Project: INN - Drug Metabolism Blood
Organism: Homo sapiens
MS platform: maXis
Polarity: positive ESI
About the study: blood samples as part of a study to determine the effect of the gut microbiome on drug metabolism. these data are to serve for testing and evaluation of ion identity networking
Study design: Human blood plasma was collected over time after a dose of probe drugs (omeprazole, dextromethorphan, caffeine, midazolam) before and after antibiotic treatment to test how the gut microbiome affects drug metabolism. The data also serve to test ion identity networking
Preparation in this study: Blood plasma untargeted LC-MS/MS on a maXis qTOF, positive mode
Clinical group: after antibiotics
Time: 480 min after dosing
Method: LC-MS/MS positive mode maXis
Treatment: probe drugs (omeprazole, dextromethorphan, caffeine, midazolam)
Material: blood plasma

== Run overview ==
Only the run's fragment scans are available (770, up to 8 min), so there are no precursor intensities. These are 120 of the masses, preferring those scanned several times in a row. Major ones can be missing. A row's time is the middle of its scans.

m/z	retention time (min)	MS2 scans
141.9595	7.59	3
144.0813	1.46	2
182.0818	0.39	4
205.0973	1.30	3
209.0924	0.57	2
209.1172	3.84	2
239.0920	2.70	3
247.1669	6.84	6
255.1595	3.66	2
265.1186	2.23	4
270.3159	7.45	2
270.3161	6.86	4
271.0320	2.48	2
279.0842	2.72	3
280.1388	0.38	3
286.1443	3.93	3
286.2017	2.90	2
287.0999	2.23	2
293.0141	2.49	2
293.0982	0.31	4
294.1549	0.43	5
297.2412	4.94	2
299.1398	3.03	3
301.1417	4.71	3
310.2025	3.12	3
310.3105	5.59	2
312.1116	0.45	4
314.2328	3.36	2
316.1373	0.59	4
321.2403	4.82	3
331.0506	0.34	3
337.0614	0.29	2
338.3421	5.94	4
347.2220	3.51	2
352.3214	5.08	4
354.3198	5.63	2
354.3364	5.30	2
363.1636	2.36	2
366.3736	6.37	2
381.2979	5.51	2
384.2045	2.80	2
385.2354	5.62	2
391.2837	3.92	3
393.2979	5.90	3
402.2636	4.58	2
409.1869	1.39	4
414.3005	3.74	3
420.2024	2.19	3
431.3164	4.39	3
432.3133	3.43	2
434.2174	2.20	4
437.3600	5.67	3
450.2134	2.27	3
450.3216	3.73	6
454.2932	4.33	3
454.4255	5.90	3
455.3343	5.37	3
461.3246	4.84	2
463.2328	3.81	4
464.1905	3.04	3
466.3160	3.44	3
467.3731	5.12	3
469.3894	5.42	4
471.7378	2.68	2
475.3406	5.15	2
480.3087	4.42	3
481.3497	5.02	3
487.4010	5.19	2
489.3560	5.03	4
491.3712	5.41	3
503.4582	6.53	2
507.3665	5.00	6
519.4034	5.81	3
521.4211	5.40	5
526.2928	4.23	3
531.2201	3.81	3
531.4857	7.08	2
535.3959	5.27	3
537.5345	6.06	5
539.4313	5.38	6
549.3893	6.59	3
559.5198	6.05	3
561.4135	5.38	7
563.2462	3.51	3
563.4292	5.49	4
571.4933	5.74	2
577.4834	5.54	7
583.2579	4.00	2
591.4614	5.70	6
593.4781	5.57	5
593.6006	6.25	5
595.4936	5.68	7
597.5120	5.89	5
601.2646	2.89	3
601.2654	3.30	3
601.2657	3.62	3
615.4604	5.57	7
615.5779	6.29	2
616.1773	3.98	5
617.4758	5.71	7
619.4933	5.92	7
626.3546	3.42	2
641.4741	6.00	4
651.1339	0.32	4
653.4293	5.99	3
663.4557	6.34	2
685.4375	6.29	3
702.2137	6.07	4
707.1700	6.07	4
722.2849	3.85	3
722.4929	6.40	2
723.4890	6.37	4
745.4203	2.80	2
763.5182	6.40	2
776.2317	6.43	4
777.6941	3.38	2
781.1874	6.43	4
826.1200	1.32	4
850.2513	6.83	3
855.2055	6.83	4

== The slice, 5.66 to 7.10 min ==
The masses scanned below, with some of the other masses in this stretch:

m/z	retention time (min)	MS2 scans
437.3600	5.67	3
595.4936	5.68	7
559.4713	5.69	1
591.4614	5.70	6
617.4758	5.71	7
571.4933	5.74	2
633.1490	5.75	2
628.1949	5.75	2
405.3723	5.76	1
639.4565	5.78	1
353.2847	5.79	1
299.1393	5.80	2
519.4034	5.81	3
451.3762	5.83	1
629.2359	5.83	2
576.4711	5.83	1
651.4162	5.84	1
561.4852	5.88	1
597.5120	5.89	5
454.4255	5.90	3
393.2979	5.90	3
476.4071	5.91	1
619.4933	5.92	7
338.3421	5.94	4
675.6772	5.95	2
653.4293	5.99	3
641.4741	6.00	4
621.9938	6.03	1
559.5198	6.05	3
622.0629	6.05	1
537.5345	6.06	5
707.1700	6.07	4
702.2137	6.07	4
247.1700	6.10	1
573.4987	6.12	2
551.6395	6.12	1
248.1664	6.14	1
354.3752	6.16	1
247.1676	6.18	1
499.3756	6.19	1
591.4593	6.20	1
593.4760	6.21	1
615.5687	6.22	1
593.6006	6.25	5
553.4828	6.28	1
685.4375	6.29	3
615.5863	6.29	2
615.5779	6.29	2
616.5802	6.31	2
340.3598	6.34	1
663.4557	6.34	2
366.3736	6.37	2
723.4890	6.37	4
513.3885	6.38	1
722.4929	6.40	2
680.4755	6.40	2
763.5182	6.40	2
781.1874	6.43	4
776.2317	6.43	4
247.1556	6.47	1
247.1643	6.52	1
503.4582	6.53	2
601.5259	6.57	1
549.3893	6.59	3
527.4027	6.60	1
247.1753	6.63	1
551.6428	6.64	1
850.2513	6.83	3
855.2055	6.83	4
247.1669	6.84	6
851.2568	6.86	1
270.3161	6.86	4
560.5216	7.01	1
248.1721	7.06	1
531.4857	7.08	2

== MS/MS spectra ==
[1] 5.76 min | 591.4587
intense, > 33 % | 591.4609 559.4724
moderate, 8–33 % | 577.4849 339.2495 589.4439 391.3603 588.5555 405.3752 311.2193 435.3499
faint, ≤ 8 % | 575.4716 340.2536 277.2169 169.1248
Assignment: Ion formula probably C36H63O6+. This scan alone may not settle the call.

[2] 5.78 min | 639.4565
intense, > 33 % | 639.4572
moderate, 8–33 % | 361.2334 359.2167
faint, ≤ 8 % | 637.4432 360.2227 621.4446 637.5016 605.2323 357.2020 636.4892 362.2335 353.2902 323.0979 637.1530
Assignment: Losses from the precursor: H2O to 621.4446. Formula candidates: C35H63N2O8+ 0.21.

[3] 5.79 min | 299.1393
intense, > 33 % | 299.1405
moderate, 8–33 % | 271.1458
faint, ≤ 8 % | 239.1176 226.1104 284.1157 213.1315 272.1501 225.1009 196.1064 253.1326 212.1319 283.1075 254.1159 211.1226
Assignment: Ion formula probably C17H19N2O3+. Confidence 0.79.
Annotated peaks:
211.1226 C14H15N2+
225.1009 C14H13N2O+
239.1176 C15H15N2O+
253.1326 C16H17N2O+
254.1159 C16H16NO2+
271.1458 C16H19N2O2+
283.1075 C16H15N2O3+
299.1405 C17H19N2O3+ precursor

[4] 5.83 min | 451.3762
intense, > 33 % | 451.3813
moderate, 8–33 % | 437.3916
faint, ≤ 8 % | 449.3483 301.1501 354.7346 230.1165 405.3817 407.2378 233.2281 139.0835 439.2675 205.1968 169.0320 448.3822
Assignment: Unknown.

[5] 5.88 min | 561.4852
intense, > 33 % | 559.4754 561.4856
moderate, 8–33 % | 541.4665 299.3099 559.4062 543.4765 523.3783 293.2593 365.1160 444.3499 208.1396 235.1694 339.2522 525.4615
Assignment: Ion formula probably C36H65O4+. This scan alone may not settle the call.

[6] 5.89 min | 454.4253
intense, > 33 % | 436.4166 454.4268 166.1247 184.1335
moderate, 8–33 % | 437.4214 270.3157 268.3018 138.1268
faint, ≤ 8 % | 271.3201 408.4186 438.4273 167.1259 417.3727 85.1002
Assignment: [M+H]+ of C28H55NO3; a weak lead is 10-(octadecylamino)-10-oxodecanoic acid, CCCCCCCCCCCCCCCCCCNC(=O)CCCCCCCCC(=O)O or something close to it. Confidence 0.64.
Annotated peaks:
85.1002 C6H13+
138.1268 C9H16N+
166.1247 C10H16NO+
184.1335 C10H18NO2+
268.3018 C18H38N+
270.3157 C18H40N+
408.4186 C27H54NO+
436.4166 C28H54NO2+
454.4268 C28H56NO3+ precursor

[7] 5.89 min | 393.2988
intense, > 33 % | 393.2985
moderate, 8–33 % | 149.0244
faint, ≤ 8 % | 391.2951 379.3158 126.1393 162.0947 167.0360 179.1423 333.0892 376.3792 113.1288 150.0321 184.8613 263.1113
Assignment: Ion formula probably C22H42NaO4+. This scan alone may not settle the call.

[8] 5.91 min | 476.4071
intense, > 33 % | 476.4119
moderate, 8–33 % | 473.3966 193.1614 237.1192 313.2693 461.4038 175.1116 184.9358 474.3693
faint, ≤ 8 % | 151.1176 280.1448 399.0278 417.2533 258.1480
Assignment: Appears at about the same time as scan 6, and the two masses fit one molecule, C28H55NO3, as [M+H]+ there and [M+Na]+ here. That would make the ion C28H55NNaO3+.

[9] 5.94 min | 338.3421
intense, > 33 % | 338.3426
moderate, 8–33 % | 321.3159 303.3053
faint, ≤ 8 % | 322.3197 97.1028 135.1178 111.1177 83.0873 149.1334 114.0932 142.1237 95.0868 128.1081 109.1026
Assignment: Ion formula C22H44NO+; adduct and structure open. Confidence 1.00.
Annotated peaks:
83.0873 C6H11+
95.0868 C7H11+
97.1028 C7H13+
109.1026 C8H13+
111.1177 C8H15+
114.0932 C6H12NO+
128.1081 C7H14NO+
135.1178 C10H15+
142.1237 C8H16NO+
149.1334 C11H17+
303.3053 C22H39+
321.3159 C22H41O+
338.3426 C22H44NO+ precursor

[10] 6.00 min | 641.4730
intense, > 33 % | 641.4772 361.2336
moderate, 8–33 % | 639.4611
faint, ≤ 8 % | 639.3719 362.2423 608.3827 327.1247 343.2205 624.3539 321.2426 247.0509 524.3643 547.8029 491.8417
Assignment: Ion formula probably C40H65O6+. This scan alone may not settle the call.

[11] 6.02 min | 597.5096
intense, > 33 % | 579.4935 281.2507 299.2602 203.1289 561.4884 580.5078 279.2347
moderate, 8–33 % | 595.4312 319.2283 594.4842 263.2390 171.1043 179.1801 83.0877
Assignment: Ion formula probably C36H69O6+. Confidence 0.79.
Annotated peaks:
179.1801 C13H23+
203.1289 C10H19O4+
263.2390 C18H31O+
279.2347 C18H31O2+
281.2507 C18H33O2+
299.2602 C18H35O3+
319.2283 C20H31O3+
561.4884 C36H65O4+
579.4935 C36H67O5+

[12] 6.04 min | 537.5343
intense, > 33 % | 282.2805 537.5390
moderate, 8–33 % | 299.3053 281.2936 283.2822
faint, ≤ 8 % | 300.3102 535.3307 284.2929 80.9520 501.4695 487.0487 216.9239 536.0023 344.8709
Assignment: [M+H]+ of C34H68N2O2; a weak lead is N-[2-(hexadecanoylamino)ethyl]hexadecanamide, CCCCCCCCCCCCCCCC(=O)NCCNC(=O)CCCCCCCCCCCCCCC or something close to it. Confidence 0.63. Class: Fatty Acyls. This scan alone may not settle the call.
Annotated peaks:
281.2936 C18H37N2+
282.2805 C18H36NO+
299.3053 C18H39N2O+
537.5390 C34H69N2O2+ precursor

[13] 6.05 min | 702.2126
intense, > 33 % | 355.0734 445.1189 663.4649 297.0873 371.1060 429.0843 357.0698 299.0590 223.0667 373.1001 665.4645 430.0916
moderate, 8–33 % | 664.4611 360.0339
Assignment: Reads as siloxane background ion. This scan alone may not settle the call. Confidence 0.93.

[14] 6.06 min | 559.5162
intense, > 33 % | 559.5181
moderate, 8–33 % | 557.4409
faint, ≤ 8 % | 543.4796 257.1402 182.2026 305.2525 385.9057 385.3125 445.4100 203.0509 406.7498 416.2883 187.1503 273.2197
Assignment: Appears at about the same time as scan 12, and together they fit one molecule, C34H68N2O2, as [M+H]+ there and [M+Na]+ here. So this ion is probably C34H68N2NaO2+.

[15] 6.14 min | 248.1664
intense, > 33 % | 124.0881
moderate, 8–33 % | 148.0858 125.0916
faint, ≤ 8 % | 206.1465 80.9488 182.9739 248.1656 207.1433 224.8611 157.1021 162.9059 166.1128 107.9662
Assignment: Formula candidates: C15H22NO2+ 0.18.

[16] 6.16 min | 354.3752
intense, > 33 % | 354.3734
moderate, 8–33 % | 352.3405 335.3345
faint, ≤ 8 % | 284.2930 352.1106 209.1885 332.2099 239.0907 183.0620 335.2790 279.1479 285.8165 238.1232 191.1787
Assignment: Ion formula probably C23H48NO+. This scan alone may not settle the call.

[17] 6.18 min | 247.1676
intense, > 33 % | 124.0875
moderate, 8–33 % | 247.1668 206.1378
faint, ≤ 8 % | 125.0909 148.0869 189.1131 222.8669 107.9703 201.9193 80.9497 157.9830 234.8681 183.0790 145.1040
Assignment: Ion formula probably C12H19N6+. This scan alone may not settle the call. Confidence 0.90.
Annotated peaks:
124.0875 C6H10N3+
148.0869 C8H10N3+
189.1131 C10H13N4+
247.1668 C12H19N6+ precursor

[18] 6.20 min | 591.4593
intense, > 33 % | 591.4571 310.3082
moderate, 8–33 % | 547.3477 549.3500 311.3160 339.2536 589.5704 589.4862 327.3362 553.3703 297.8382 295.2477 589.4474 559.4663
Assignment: Ion formula probably C36H63O6+. This scan alone may not settle the call. Some main peaks are unassigned, so the spectrum may be mixed.

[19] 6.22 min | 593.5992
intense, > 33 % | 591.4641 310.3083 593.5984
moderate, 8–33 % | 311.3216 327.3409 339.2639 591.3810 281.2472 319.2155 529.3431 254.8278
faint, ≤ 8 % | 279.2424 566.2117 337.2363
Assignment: Ion formula probably C38H77N2O2+.

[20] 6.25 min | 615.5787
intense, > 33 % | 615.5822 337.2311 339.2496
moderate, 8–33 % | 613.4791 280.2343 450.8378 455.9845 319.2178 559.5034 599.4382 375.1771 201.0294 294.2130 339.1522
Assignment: Ion formula probably C38H76N2NaO2+. This ion alone may not settle the call. Some main peaks are unassigned, so the spectrum may be mixed.

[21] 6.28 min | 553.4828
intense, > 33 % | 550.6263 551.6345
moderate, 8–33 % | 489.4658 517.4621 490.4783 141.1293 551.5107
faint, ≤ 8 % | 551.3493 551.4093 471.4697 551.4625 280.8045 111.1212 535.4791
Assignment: Losses from the precursor: 2 H2O to 517.4621, CH2O2 + H2O to 489.4658. Small ions: 141.1293 C9H17O+.

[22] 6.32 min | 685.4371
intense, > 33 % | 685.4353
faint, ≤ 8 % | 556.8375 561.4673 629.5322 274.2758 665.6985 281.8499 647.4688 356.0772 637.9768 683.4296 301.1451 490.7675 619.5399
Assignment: Ion formula C42H63NaO4P+; adduct and structure open. This ion alone may not settle the call.

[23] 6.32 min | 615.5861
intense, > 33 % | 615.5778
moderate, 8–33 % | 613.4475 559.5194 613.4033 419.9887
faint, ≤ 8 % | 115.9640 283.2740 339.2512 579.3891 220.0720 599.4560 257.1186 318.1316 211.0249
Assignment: Ion formula probably C38H76N2NaO2+. This ion alone may not settle the call.

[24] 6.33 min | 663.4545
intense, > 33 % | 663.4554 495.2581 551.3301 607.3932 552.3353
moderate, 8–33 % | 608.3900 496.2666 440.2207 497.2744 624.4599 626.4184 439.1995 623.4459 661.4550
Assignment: Ion formula C42H64O4P+; adduct and structure open.

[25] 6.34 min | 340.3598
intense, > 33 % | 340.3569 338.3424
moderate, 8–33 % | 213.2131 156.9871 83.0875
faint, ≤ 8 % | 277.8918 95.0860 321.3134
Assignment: Ion formula probably C22H46NO+. This scan alone may not settle the call.

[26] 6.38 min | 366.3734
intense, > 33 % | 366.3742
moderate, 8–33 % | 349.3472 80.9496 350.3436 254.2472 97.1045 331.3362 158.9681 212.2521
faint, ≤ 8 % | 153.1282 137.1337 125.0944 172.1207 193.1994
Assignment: Tentatively the lipid FA 24:1 amide (C24H47NO, [M+H]+).

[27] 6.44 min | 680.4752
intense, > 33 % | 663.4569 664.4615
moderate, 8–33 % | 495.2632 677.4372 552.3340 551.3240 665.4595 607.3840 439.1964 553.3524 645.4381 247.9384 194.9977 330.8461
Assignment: Ion formula probably C42H67NO4P+. This scan alone may not settle the call.

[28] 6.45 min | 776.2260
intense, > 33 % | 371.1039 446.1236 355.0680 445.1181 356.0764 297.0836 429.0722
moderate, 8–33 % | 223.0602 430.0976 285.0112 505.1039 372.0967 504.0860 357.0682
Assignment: Reads as siloxane background ion. This scan alone may not settle the call. Confidence 0.90.

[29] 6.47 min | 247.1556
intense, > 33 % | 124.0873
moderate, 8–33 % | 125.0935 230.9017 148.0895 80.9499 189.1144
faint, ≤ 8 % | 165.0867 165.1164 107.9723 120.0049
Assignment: Formula candidates: C12H23O5+ 0.12; C13H19N4O+ 0.08.

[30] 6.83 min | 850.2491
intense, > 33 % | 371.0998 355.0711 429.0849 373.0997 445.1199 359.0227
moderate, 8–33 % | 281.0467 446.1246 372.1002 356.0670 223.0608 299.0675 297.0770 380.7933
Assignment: Reads as siloxane background ion. This scan alone may not settle the call. Confidence 0.93.

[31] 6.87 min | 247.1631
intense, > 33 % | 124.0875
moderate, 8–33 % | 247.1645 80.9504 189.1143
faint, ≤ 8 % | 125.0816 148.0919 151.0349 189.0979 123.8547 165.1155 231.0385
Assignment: Ion formula probably C12H19N6+. Confidence 0.85.
Annotated peaks:
124.0875 C6H10N3+
125.0816 C5H9N4+
189.1143 C10H13N4+
247.1645 C12H19N6+ precursor

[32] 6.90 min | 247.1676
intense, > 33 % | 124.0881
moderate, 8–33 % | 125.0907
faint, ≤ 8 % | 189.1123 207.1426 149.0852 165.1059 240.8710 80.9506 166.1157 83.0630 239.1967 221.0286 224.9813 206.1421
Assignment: Ion formula probably C12H19N6+. This scan alone may not settle the call. Confidence 0.90.
Annotated peaks:
124.0881 C6H10N3+
189.1123 C10H13N4+

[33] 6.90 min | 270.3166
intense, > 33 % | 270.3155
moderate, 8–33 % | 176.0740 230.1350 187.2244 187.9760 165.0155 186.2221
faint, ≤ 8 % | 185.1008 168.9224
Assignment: Ion formula probably C18H40N+.

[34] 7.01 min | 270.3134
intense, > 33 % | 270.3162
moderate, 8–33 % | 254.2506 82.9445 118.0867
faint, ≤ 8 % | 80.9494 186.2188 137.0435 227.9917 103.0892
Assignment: Ion formula probably C18H40N+. This scan alone may not settle the call.

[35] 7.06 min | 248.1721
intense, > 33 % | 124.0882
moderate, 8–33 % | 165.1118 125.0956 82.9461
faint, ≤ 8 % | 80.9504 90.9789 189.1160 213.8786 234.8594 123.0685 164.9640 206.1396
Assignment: Ion formula probably C12H19N6+. What was isolated is the M+1 isotope of that ion. Confidence 0.78.

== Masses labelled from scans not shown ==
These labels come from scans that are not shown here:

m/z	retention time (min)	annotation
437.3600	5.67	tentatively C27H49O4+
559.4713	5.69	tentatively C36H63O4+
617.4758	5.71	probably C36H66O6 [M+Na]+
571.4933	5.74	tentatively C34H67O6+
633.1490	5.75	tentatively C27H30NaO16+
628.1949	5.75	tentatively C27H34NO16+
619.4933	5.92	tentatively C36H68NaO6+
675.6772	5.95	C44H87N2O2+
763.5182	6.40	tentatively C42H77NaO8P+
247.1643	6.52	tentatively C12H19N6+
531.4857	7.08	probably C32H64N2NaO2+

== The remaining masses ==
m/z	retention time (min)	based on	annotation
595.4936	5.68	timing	probably [M+H]+ of the molecule that gives 617.4758 (C36H66O6)
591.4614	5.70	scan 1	tentatively C36H63O6+
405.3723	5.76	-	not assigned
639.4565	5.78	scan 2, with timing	probably [M+2Na-H]+ of the molecule that gives 617.4758 (C36H66O6)
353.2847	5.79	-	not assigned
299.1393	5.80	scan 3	tentatively C17H19N2O3+
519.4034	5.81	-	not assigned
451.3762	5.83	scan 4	not assigned
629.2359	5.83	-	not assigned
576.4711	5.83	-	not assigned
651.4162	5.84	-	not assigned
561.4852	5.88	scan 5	tentatively C36H65O4+
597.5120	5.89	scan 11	tentatively C36H69O6+
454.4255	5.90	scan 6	tentatively 10-(octadecylamino)-10-oxodecanoic acid or an isomer, C28H55NO3 [M+H]+, usually a lab contaminant
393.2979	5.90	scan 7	tentatively C22H42NaO4+
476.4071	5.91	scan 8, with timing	probably [M+Na]+ of the molecule that gives 454.4255 (tentatively 10-(octadecylamino)-10-oxodecanoic acid or an isomer), usually a lab contaminant
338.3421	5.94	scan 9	C22H44NO+
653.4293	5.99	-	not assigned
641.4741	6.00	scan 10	tentatively C40H65O6+
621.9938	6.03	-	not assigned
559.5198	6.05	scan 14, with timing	probably [M+Na]+ of the molecule that gives 537.5345 (tentatively N-[2-(hexadecanoylamino)ethyl]hexadecanamide or an isomer), usually a lab contaminant
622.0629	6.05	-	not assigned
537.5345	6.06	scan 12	tentatively N-[2-(hexadecanoylamino)ethyl]hexadecanamide or an isomer, C34H68N2O2 [M+H]+, usually a lab contaminant
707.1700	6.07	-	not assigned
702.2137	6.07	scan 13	probably a siloxane background ion
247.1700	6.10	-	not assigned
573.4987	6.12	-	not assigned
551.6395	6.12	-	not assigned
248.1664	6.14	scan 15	not assigned
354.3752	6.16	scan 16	tentatively C23H48NO+
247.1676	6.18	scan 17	tentatively C12H19N6+
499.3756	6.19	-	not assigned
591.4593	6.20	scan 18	tentatively C36H63O6+ (the spectrum may be mixed)
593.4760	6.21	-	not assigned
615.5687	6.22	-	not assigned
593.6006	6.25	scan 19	tentatively C38H77N2O2+
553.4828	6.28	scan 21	not assigned
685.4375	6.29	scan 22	probably C42H63NaO4P+
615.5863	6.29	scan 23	tentatively C38H76N2NaO2+
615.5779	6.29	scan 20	tentatively C38H76N2NaO2+ (the spectrum may be mixed)
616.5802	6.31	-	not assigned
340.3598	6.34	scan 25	tentatively C22H46NO+
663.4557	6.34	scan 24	probably C42H64O4P+
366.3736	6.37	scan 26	tentatively FA 24:1 amide, C24H47NO [M+H]+, usually a lab contaminant
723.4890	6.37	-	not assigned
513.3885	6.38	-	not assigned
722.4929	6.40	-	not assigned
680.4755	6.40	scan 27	tentatively C42H67NO4P+
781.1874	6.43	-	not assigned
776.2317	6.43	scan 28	probably a siloxane background ion
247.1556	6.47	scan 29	not assigned
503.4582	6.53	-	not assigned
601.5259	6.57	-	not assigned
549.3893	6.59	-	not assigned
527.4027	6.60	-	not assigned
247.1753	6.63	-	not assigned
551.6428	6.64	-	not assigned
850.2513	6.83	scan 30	probably a siloxane background ion
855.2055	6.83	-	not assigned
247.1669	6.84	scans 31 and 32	tentatively C12H19N6+
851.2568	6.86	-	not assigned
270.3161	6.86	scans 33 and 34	tentatively C18H40N+
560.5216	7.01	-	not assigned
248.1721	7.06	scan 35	perhaps an isotope peak of C12H19N6+

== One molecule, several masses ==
- At 5.71 min, 3 masses probably come from one molecule, C36H66O6: 617.4758 [M+Na]+, 595.4936 [M+H]+ and 639.4565 [M+2Na-H]+.
- At 5.90 min, 2 masses probably come from one molecule, tentatively 10-(octadecylamino)-10-oxodecanoic acid or an isomer (C28H55NO3), usually a lab contaminant: 454.4255 [M+H]+ and 476.4071 [M+Na]+.
- At 6.06 min, 2 masses probably come from one molecule, tentatively N-[2-(hexadecanoylamino)ethyl]hexadecanamide or an isomer (C34H68N2O2), usually a lab contaminant: 537.5345 [M+H]+ and 559.5198 [M+Na]+.